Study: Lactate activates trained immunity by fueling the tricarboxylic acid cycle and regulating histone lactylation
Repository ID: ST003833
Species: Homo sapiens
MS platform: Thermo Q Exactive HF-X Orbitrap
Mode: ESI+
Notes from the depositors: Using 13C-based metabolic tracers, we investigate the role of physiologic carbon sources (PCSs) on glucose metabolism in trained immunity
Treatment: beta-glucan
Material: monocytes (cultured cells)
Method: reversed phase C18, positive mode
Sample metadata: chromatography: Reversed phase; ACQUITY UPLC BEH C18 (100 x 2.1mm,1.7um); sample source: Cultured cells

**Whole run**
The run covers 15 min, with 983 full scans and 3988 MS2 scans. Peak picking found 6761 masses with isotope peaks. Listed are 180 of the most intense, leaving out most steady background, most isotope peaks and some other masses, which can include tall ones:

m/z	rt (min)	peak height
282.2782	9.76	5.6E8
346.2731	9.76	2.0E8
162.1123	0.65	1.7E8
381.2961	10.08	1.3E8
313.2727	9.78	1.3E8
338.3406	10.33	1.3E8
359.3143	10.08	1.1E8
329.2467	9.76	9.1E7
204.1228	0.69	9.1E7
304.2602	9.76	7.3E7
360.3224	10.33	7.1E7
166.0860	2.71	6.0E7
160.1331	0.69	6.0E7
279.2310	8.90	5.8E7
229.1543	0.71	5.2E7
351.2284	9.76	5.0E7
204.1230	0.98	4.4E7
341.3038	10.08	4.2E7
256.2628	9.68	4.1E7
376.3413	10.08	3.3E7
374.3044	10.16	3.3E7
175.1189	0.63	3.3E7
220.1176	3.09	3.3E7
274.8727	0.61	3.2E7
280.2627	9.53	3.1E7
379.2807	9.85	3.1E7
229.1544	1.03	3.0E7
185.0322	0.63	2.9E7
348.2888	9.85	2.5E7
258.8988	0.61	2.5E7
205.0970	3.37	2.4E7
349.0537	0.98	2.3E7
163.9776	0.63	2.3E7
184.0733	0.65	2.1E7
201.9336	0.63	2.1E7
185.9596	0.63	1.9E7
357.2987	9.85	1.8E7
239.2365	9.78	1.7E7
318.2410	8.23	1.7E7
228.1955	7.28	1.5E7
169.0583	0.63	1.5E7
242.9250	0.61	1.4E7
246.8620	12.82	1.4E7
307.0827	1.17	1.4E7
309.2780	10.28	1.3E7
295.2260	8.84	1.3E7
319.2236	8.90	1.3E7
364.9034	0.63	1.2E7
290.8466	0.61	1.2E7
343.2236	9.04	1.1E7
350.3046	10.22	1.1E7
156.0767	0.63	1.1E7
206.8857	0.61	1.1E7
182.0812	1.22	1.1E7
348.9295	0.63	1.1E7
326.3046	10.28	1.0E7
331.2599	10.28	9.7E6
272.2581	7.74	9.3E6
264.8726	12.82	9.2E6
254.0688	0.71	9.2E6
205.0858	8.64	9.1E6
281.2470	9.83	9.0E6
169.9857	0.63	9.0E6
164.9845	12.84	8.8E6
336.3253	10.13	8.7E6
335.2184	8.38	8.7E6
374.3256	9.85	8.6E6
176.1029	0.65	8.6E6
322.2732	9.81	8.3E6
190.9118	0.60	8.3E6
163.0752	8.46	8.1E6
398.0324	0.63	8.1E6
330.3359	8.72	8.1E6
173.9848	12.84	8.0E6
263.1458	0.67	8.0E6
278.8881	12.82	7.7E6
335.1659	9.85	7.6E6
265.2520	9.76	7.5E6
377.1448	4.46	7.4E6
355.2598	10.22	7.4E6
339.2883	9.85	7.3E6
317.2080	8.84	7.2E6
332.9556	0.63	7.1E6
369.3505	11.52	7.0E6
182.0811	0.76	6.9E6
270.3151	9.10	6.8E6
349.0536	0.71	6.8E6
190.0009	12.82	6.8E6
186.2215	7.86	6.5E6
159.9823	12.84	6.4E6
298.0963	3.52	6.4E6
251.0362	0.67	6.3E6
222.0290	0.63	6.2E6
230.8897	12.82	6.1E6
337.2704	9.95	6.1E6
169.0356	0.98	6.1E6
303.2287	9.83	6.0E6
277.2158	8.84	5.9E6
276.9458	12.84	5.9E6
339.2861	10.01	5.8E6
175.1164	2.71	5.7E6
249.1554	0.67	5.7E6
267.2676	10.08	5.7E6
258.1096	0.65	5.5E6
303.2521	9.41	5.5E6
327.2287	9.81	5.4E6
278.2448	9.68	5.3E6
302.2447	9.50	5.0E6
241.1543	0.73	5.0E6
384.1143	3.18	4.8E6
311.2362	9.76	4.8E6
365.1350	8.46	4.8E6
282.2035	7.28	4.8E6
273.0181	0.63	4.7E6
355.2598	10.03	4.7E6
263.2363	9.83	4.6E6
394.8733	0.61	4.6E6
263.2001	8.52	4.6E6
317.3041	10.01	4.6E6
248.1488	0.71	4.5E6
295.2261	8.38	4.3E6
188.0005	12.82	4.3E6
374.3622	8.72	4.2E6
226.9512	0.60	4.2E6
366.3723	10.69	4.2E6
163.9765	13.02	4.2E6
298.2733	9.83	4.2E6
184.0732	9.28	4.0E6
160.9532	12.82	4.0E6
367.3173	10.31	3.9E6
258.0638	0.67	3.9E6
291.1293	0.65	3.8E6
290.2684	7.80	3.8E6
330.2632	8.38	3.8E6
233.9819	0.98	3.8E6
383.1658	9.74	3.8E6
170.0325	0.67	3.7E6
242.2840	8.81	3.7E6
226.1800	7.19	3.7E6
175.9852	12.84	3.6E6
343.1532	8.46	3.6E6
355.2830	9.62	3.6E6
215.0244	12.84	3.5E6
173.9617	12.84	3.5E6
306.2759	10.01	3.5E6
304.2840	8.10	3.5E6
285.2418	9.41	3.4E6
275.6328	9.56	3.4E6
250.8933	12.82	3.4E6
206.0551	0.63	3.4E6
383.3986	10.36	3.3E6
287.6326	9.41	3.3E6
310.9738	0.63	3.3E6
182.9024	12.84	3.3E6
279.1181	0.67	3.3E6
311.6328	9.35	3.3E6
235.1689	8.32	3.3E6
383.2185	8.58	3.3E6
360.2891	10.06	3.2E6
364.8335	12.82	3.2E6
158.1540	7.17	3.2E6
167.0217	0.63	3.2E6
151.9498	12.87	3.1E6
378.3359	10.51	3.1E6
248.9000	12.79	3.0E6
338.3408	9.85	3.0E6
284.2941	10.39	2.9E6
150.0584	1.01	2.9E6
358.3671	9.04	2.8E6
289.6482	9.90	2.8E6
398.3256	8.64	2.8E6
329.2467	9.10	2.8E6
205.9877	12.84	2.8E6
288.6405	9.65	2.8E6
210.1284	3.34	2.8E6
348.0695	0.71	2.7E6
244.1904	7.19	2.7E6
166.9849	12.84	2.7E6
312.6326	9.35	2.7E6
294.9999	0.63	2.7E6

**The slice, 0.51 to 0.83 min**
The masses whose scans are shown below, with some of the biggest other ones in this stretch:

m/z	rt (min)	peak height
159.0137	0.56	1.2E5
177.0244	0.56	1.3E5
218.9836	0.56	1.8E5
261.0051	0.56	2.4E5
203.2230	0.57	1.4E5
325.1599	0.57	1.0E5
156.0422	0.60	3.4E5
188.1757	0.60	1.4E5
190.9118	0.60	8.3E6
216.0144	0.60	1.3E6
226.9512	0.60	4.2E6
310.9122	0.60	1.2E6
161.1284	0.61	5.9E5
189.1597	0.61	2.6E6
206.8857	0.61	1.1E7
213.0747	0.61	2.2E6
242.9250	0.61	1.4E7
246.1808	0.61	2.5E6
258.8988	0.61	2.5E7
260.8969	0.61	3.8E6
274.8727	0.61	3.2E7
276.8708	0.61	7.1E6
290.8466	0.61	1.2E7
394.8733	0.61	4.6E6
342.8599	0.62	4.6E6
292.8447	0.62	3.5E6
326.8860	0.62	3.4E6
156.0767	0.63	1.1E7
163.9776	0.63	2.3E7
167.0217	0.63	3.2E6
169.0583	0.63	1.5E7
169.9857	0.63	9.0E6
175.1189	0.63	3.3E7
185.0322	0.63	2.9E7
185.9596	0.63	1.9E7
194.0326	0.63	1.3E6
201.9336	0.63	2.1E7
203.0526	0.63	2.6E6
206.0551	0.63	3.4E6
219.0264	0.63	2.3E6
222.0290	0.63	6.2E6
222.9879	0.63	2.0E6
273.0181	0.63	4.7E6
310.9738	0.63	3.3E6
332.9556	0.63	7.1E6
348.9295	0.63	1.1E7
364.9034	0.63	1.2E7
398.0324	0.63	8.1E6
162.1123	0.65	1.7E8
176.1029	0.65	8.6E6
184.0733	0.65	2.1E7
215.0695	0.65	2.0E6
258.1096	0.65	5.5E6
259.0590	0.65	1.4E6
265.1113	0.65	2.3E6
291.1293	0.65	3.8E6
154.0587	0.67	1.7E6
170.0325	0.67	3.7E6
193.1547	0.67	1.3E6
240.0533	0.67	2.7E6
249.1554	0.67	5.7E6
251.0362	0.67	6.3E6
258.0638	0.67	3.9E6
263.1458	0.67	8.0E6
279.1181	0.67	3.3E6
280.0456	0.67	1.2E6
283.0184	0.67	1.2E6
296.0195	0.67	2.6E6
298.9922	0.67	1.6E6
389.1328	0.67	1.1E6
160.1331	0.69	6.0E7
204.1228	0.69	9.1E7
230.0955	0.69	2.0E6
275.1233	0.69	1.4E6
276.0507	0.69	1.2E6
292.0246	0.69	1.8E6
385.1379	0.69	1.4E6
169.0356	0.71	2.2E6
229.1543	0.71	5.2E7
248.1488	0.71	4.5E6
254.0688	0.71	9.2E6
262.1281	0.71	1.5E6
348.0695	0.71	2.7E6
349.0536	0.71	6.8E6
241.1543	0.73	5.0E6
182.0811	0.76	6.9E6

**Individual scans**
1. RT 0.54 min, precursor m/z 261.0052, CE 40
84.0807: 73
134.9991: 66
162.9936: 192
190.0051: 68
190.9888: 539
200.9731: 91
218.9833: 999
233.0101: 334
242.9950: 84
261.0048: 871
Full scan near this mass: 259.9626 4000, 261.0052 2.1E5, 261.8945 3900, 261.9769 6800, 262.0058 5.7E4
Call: Mass differences fit CO to 233.0101. Formula candidates: C12H6ClN2O3+, score 0.16. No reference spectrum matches.

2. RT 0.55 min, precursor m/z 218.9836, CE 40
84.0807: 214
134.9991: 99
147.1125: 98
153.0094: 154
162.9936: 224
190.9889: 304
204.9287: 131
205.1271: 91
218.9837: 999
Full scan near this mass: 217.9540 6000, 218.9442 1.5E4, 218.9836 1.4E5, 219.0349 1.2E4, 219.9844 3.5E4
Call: Likely calcium adduct ion: CaC8H5NO4+. Confidence 0.87.

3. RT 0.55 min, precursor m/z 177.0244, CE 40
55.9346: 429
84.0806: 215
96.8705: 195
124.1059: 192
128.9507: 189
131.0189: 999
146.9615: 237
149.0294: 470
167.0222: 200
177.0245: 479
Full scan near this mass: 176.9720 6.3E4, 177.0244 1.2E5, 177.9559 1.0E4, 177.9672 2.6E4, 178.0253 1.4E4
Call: Mass differences fit CO to 149.0294, CH2O2 to 131.0189. Formula: undetermined. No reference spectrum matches.

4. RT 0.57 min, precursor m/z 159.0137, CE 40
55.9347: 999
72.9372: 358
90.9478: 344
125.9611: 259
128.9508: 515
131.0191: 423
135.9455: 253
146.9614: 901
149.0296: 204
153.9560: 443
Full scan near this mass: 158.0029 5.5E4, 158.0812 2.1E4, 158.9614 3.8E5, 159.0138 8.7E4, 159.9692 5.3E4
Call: Mass differences fit CO to 131.0191. Formula: undetermined. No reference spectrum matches. The spectrum may be mixed.

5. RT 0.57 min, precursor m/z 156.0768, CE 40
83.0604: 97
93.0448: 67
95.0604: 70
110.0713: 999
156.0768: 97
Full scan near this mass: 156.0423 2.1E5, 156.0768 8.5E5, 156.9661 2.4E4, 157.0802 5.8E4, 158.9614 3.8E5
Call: Neutral formula C6H9N3O2 ([M+H]+); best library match histidine, SMILES NC(Cc1c[nH]cn1)C(=O)O. Belongs to Organic acids and derivatives > Carboxylic acids and derivatives.
Peak assignments: 156.0768 = C6H10N3O2+ precursor; 110.0713 = C5H8N3+ histidine immonium; 95.0604 = C5H7N2+ loss of CH3NO2; 93.0448 = C5H5N2+ loss of CH5NO2; 83.0604 = C4H7N2+ (piece *Cc1c[nH]cn1)

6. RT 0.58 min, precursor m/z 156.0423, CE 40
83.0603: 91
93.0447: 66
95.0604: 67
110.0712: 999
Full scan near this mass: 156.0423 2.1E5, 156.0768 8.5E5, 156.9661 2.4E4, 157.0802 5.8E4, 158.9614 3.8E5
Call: Small ions: 93.0447 C5H5N2+. Formula: undetermined. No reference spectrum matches. The spectrum may be mixed.

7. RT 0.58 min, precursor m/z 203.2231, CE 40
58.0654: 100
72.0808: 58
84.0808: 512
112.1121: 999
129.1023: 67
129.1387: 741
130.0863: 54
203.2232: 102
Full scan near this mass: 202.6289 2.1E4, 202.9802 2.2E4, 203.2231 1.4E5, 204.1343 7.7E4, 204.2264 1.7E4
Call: Putatively Spermine (C10H26N4, [M+H]+): NCCCNCCCCNCCCN. Compound class: Organonitrogen compounds.
Peak assignments: 203.2232 = C10H27N4+ precursor; 129.1387 = C7H17N2+ (piece *CCCCNCCCN); 84.0808 = C5H10N+; 72.0808 = C4H10N+; 58.0654 = C3H8N+

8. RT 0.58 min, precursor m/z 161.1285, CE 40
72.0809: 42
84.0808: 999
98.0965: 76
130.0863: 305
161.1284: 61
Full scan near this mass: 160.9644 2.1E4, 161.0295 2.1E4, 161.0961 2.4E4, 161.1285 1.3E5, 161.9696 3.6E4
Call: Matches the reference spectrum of N-Methyllysine. Formula C7H16N2O2, ion [M+H]+, structure CNCCCCC(N)C(=O)O. Belongs to Carboxylic acids and derivatives.
Peak assignments: 161.1284 = C7H17N2O2+ precursor; 130.0863 = C6H12NO2+ loss of CH5N; 98.0965 = C6H12N+ loss of CH5NO2; 84.0808 = C5H10N+ loss of C2H7NO2

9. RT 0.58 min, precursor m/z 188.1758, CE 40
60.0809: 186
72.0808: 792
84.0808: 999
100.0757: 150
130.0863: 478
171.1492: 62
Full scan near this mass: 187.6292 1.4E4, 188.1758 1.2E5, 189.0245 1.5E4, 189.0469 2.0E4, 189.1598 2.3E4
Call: Likely N1-Acetylspermidine, CC(=O)NCCCNCCCCN (C9H21N3O, [M+H]+). Confidence 0.82. Class: Carboximidic acids and derivatives.
Chance of each structure for C9H21N3O [M+H]+: N1-Acetylspermidine, CC(=O)NCCCNCCCCN (82%); other (18%)
Peak assignments: 171.1492 = C9H19N2O+ loss of NH3; 100.0757 = C5H10NO+ (piece *CCCNC(C)=O); 84.0808 = C5H10N+; 72.0808 = C4H10N+ (piece *CCCCN); 60.0809 = C3H10N+

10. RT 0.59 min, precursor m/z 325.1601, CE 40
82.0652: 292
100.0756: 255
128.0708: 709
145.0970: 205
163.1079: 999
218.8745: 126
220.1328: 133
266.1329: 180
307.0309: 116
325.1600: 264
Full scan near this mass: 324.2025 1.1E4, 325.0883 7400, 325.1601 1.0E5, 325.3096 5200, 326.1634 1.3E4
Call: Likely formula C12H24N2O8 ([M+H]+, ion C12H25N2O8+). Confidence 0.96.
Chance of each structure for C12H24N2O8 [M+H]+: 5-(beta-galactosyloxy)-lysine, NCC(CCC(N)C(=O)O)OC1OC(CO)C(O)C(O)C1O (22%); Galactosylhydroxylysine, NCCCCC(C(=O)O)N(O)C1OC(CO)C(O)C(O)C1O (3%); other (75%)
Peak assignments: 325.1600 = C12H25N2O8+ precursor; 163.1079 = C6H15N2O3+; 145.0970 = C6H13N2O2+; 128.0708 = C6H10NO2+; 100.0756 = C5H10NO+; 82.0652 = C5H8N+

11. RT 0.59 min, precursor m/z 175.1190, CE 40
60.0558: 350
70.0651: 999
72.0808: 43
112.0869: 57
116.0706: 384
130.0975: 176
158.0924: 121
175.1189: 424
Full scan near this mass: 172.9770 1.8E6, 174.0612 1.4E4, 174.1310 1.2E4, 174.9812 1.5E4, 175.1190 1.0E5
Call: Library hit: Arginine; C6H14N4O2; [M+H]+; N=C(N)NCCCC(N)C(=O)O. Belongs to Carboxylic acids and derivatives.
Peak assignments: 175.1189 = C6H15N4O2+ precursor; 158.0924 = C6H12N3O2+ loss of NH3; 130.0975 = C5H12N3O+ loss of CH3NO; 116.0706 = C5H10NO2+ (piece *CCCC(N)C(=O)O); 112.0869 = C5H10N3+ loss of CH5NO2; 72.0808 = C4H10N+; 70.0651 = C4H8N+

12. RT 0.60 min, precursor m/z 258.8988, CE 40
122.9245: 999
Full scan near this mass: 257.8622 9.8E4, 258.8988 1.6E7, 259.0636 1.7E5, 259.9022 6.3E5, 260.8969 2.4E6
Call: Likely salt cluster ion: C3H3O6Na2K2+. Confidence 0.97.

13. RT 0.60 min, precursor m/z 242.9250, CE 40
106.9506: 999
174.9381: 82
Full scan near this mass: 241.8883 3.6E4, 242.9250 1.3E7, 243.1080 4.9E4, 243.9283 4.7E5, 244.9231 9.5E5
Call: Likely inorganic or metal-containing ion. Confidence 0.80.

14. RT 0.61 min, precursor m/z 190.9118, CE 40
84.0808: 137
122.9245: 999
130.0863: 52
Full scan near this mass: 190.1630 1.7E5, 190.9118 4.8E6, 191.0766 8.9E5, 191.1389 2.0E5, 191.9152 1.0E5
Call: Likely salt cluster ion: C2H2O4NaK2+. Confidence 0.97.

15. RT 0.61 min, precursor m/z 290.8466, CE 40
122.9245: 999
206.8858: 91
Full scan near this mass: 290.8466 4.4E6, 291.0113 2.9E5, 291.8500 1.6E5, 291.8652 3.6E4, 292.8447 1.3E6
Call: Likely inorganic or metal-containing ion. Confidence 0.80.

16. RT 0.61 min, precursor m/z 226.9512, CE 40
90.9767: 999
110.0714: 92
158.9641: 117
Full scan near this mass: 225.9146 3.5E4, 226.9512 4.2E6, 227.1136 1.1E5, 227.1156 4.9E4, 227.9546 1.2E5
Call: Likely salt cluster ion. Confidence 0.97.

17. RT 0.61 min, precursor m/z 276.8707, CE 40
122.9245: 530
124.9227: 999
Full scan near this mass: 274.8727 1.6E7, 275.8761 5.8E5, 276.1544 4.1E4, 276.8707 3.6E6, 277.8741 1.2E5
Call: Likely inorganic or metal-containing ion. Confidence 0.80.

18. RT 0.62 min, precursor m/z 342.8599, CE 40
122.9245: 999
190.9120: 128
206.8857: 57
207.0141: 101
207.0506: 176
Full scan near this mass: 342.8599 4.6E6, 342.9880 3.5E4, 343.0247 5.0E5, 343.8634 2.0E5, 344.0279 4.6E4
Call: Likely inorganic or metal-containing ion. Confidence 0.80.

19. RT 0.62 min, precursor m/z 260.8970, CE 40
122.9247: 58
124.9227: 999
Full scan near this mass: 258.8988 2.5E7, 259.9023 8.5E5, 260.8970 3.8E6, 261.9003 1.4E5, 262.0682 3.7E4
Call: Likely inorganic or metal-containing ion. Confidence 0.65.

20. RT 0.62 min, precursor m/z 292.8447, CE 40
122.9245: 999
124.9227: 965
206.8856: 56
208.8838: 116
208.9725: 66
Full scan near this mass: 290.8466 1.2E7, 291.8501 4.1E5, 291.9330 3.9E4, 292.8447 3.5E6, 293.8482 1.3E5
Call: Likely inorganic or metal-containing ion. Confidence 0.80.

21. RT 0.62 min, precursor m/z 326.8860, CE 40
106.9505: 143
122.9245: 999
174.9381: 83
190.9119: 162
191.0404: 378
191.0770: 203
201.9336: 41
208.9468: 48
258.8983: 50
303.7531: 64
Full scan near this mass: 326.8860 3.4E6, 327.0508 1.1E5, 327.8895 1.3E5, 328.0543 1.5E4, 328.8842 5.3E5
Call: Likely inorganic or metal-containing ion. Confidence 0.80.

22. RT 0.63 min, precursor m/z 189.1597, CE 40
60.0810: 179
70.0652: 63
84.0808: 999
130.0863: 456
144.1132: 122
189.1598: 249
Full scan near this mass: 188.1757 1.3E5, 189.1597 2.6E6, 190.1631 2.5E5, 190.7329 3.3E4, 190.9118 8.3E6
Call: Composition C9H21N2O2+; not identified further. Confidence 1.00. Class: Carboxylic acids and derivatives.
Peak assignments: 189.1598 = C9H21N2O2+ precursor; 130.0863 = C6H12NO2+ loss of C3H9N; 84.0808 = C5H10N+; 70.0652 = C4H8N+; 60.0810 = C3H10N+

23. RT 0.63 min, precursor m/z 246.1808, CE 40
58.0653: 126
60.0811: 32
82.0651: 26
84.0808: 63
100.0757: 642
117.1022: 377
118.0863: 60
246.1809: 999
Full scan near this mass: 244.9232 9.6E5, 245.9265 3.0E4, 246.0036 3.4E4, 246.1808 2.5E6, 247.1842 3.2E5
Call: Likely formula C11H24N3O3 ([M]+, ion C11H24N3O3+). Confidence 0.70. Class: Carboxylic acids and derivatives.
Chance of each structure for C11H24N3O3 [M]+: C[N+](C)(C)CC(=O)NCCCCC(N)C(=O)O (22%); C[N+](C)(C)CC(=O)NC(CCCCN)C(=O)O (in silico) (12%); other (66%)
Peak assignments: 246.1809 = C11H24N3O3+ precursor; 118.0863 = C5H12NO2+; 117.1022 = C5H13N2O+; 100.0757 = C5H10NO+; 84.0808 = C5H10N+; 82.0651 = C5H8N+; 60.0811 = C3H10N+; 58.0653 = C3H8N+

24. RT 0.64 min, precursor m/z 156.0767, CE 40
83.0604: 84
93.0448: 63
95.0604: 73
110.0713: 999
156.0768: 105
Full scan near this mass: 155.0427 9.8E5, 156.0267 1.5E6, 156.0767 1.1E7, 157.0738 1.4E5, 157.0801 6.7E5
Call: Level 2: histidine | C6H9N3O2 | [M+H]+ | c1[nH]cnc1CC(N)C(=O)O. Class: Organic acids and derivatives > Carboxylic acids and derivatives.
Peak assignments: 156.0768 = C6H10N3O2+ precursor; 110.0713 = C5H8N3+ histidine immonium; 95.0604 = C5H7N2+ loss of CH3NO2; 93.0448 = C5H5N2+ loss of CH5NO2; 83.0604 = C4H7N2+ (piece *Cc1c[nH]cn1)

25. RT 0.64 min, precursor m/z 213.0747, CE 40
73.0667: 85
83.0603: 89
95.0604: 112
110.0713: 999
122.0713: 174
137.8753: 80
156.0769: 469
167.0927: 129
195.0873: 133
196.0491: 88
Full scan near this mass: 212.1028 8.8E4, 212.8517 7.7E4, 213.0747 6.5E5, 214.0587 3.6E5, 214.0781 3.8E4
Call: Appears at about the same time as scan 11, and the two masses fit one molecule, C6H14N4O2, as [M+H]+ there and [M+K]+ here. Likely Arginine, NC(N)=NCCCC(N)C(=O)O (C6H14N4O2, [M+K]+). Confidence 0.80. Class: Carboxylic acids and derivatives. Another ion of the same compound would help confirm this.
Peak assignments: 196.0491 = C6H11KN3O2+ loss of NH3; 156.0769 = C6H10N3O2+; 122.0713 = C6H8N3+; 110.0713 = C5H8N3+; 95.0604 = C5H7N2+; 83.0603 = C4H7N2+

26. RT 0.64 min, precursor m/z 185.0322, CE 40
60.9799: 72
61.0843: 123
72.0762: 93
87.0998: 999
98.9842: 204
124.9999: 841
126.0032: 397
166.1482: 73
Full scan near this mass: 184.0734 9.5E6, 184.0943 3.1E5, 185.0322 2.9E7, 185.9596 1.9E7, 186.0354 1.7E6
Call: Composition C5H10KN2O3+; not identified further. Another ion of the same compound would help confirm this.

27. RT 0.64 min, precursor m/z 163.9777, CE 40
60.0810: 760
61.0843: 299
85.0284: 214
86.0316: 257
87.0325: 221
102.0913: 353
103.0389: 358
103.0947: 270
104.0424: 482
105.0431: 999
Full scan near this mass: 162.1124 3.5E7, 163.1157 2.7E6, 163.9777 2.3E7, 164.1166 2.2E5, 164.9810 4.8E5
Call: Ion formula probably C2H7KNO3S+. Another ion of the same compound would help confirm this.

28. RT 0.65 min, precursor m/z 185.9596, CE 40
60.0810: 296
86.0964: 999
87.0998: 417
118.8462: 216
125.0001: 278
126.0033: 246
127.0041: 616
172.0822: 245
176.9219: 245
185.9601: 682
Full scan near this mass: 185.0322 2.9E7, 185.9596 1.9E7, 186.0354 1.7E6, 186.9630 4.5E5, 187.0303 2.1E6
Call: Formula: undetermined. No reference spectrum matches.

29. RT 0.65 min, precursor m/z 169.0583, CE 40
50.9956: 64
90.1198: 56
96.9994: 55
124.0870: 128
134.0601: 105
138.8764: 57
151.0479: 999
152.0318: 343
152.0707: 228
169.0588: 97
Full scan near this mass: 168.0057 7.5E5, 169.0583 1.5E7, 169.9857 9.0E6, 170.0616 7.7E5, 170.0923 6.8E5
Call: [M+Na]+ of C5H10N2O3; best candidate, uncertain: Glutamine, NC(=O)CCC(N)C(=O)O. Confidence 0.66. Class: Carboxylic acids and derivatives.
Chance of each structure for C5H10N2O3 [M+Na]+: Glutamine, NC(=O)CCC(N)C(=O)O (66%); other (34%)
Peak assignments: 169.0588 = C5H10N2NaO3+ precursor; 152.0318 = C5H7NNaO3+ loss of NH3; 151.0479 = C5H8N2NaO2+ loss of H2O

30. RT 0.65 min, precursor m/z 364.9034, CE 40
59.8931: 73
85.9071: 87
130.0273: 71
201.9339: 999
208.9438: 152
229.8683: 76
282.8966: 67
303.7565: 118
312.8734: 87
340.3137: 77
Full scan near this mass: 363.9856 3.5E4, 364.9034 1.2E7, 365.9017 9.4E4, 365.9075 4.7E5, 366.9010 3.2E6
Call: Likely inorganic or metal-containing ion. Confidence 0.65.

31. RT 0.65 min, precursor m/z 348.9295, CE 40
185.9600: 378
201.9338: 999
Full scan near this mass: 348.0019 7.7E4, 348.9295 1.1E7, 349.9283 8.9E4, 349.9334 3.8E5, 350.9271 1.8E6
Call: Likely inorganic or metal-containing ion. Confidence 0.80.

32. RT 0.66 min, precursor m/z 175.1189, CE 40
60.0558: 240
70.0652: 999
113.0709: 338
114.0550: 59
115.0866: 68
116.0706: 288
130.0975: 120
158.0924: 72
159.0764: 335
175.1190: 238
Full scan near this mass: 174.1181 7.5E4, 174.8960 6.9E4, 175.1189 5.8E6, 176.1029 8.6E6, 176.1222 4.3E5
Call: Likely Arginine, NC(N)=NCCCC(N)C(=O)O (C6H14N4O2, [M+H]+). Confidence 0.88. Class: Carboxylic acids and derivatives.
Chance of each structure for C6H14N4O2 [M+H]+: Arginine, NC(N)=NCCCC(N)C(=O)O (88%); other (12%)
Peak assignments: 175.1190 = C6H15N4O2+ precursor; 158.0924 = C6H12N3O2+ loss of NH3; 130.0975 = C5H12N3O+ loss of CH3NO; 116.0706 = C5H10NO2+ (piece *CCCC(N)C(=O)O); 115.0866 = C5H11N2O+ loss of CH4N2O; 114.0550 = C5H8NO2+ loss of CH7N3; 113.0709 = C5H9N2O+ loss of CH6N2O; 70.0652 = C4H8N+

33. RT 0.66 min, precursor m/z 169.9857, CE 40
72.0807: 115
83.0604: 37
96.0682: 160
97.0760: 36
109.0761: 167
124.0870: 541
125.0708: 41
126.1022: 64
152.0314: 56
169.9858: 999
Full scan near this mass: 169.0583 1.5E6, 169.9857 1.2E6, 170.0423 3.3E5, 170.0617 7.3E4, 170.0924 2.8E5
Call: Formula: undetermined. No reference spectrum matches.

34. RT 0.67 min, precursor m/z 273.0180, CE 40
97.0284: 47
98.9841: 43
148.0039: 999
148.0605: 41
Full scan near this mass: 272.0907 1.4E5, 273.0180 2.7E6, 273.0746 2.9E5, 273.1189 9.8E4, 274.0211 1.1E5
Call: Composition C4H14N2NaO6S2+; not identified further. Another ion of the same compound would help confirm this. Confidence 0.92.
Peak assignments: 148.0039 = C2H7NNaO3S+

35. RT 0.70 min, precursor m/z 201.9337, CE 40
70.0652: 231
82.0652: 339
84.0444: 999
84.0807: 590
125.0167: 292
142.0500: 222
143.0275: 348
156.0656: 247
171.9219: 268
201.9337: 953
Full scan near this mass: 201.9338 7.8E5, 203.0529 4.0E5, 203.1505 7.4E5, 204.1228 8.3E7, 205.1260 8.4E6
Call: Formula: undetermined. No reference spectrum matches.

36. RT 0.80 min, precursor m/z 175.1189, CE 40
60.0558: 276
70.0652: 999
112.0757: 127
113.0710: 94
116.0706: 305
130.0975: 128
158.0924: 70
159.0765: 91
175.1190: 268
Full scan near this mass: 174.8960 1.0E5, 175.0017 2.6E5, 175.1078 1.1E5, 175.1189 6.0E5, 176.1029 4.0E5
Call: Arginine, C6H14N4O2, [M+H]+, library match (level 2). SMILES N=C(N)NCCCC(N)C(=O)O. Belongs to Organic acids and derivatives / Carboxylic acids and derivatives.
Peak assignments: 175.1190 = C6H15N4O2+ precursor; 158.0924 = C6H12N3O2+ loss of NH3; 130.0975 = C5H12N3O+ loss of CH3NO; 116.0706 = C5H10NO2+ (piece *CCCC(N)C(=O)O); 70.0652 = C4H8N+

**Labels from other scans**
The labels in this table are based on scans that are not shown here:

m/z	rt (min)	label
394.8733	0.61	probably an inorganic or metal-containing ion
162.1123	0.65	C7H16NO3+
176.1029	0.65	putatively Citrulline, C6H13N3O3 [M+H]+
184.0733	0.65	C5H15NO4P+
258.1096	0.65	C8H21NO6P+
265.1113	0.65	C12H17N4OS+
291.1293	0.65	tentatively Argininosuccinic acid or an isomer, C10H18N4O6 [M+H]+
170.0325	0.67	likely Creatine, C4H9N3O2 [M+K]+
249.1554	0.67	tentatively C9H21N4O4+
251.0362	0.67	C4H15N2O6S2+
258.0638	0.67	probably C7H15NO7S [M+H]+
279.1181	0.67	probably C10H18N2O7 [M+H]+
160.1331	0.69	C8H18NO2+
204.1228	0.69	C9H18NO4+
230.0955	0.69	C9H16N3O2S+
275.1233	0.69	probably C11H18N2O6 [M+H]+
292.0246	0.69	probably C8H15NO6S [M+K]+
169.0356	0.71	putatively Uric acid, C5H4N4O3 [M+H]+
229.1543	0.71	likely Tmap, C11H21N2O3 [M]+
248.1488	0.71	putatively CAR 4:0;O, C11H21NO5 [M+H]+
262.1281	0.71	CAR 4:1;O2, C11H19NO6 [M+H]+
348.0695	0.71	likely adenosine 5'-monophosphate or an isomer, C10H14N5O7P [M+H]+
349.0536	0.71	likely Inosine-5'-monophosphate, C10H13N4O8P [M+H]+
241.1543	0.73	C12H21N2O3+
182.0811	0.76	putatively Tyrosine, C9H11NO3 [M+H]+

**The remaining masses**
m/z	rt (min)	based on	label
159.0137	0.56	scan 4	no label
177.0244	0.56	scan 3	no label
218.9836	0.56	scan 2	probably a calcium adduct ion
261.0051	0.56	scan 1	no label
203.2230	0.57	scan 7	putatively Spermine, C10H26N4 [M+H]+
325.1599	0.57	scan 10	probably C12H24N2O8 [M+H]+
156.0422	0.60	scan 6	no label
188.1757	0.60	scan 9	likely N1-Acetylspermidine, C9H21N3O [M+H]+
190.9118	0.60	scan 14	probably a salt cluster ion
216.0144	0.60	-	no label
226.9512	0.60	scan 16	probably a salt cluster ion
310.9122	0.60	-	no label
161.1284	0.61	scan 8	putatively N-Methyllysine, C7H16N2O2 [M+H]+
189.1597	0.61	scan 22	C9H21N2O2+
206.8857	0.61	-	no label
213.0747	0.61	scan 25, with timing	probably [M+K]+ of the molecule that gives 175.1189 (putatively Arginine)
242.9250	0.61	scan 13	probably an inorganic or metal-containing ion
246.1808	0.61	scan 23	probably C11H24N3O3 [M]+
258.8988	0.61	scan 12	probably a salt cluster ion
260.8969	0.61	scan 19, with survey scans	probably an isotope peak of 258.8988
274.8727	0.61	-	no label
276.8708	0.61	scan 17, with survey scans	probably an isotope peak of 274.8727
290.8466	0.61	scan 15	probably an inorganic or metal-containing ion
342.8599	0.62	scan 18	probably an inorganic or metal-containing ion
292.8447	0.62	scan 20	probably an inorganic or metal-containing ion
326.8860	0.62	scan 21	probably an inorganic or metal-containing ion
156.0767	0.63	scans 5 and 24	putatively histidine, C6H9N3O2 [M+H]+
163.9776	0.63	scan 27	tentatively C2H7KNO3S+
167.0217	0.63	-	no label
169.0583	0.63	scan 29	tentatively Glutamine, C5H10N2O3 [M+Na]+
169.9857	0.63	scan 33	no label
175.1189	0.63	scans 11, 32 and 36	putatively Arginine, C6H14N4O2 [M+H]+
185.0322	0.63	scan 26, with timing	probably [M+K]+ of the molecule that gives 169.0583 (tentatively Glutamine)
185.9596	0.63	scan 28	no label
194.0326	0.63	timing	probably [M+K]+ of the molecule that gives 156.0767 (putatively histidine)
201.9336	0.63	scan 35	no label
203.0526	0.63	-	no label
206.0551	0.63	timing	probably [M+Na]+ of the molecule that gives 184.0733 (C5H14NO4P)
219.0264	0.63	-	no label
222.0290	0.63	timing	probably [M+K]+ of the molecule that gives 184.0733 (C5H14NO4P)
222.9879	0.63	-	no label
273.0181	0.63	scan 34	probably C4H14N2NaO6S2+
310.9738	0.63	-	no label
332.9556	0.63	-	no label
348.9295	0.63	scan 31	probably an inorganic or metal-containing ion
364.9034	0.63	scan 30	probably an inorganic or metal-containing ion
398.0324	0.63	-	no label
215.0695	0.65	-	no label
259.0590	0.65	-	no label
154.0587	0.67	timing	probably [M+Na]+ of the molecule that gives 170.0325 (likely Creatine)
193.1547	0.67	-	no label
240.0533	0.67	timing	probably [M+H-H2O]+ of the molecule that gives 258.0638 (C7H15NO7S)
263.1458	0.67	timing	probably [2M+H]+ of the molecule that gives 170.0325 (likely Creatine)
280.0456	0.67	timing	probably [M+Na]+ of the molecule that gives 258.0638 (C7H15NO7S)
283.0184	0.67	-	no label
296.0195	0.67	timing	probably [M+K]+ of the molecule that gives 258.0638 (C7H15NO7S)
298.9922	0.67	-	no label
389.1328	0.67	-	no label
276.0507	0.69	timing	probably [M+Na]+ of the molecule that gives 292.0246 (C8H15NO6S)
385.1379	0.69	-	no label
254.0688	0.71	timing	probably [M+H]+ of the molecule that gives 292.0246 (C8H15NO6S)

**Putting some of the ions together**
- At 0.63 min, 2 masses probably come from one molecule, putatively Arginine (C6H14N4O2): 175.1189 [M+H]+ and 213.0747 [M+K]+.
- At 0.63 min, 2 masses probably come from one molecule, putatively histidine (C6H9N3O2): 156.0767 [M+H]+ and 194.0326 [M+K]+.
- At 0.63 min, 2 masses probably come from one molecule, tentatively Glutamine (C5H10N2O3): 169.0583 [M+Na]+ and 185.0322 [M+K]+.
- At 0.65 min, 3 masses probably come from one molecule, C5H14NO4P: 184.0733 [M+H]+, 206.0551 [M+Na]+ and 222.0290 [M+K]+.
- At 0.67 min, 3 masses probably come from one molecule, likely Creatine (C4H9N3O2): 170.0325 [M+K]+, 154.0587 [M+Na]+ and 263.1458 [2M+H]+.
- At 0.67 min, 4 masses probably come from one molecule, C7H15NO7S: 258.0638 [M+H]+, 280.0456 [M+Na]+, 296.0195 [M+K]+ and 240.0533 [M+H-H2O]+.
- At 0.69 min, 3 masses probably come from one molecule, C8H15NO6S: 292.0246 [M+K]+, 254.0688 [M+H]+ and 276.0507 [M+Na]+.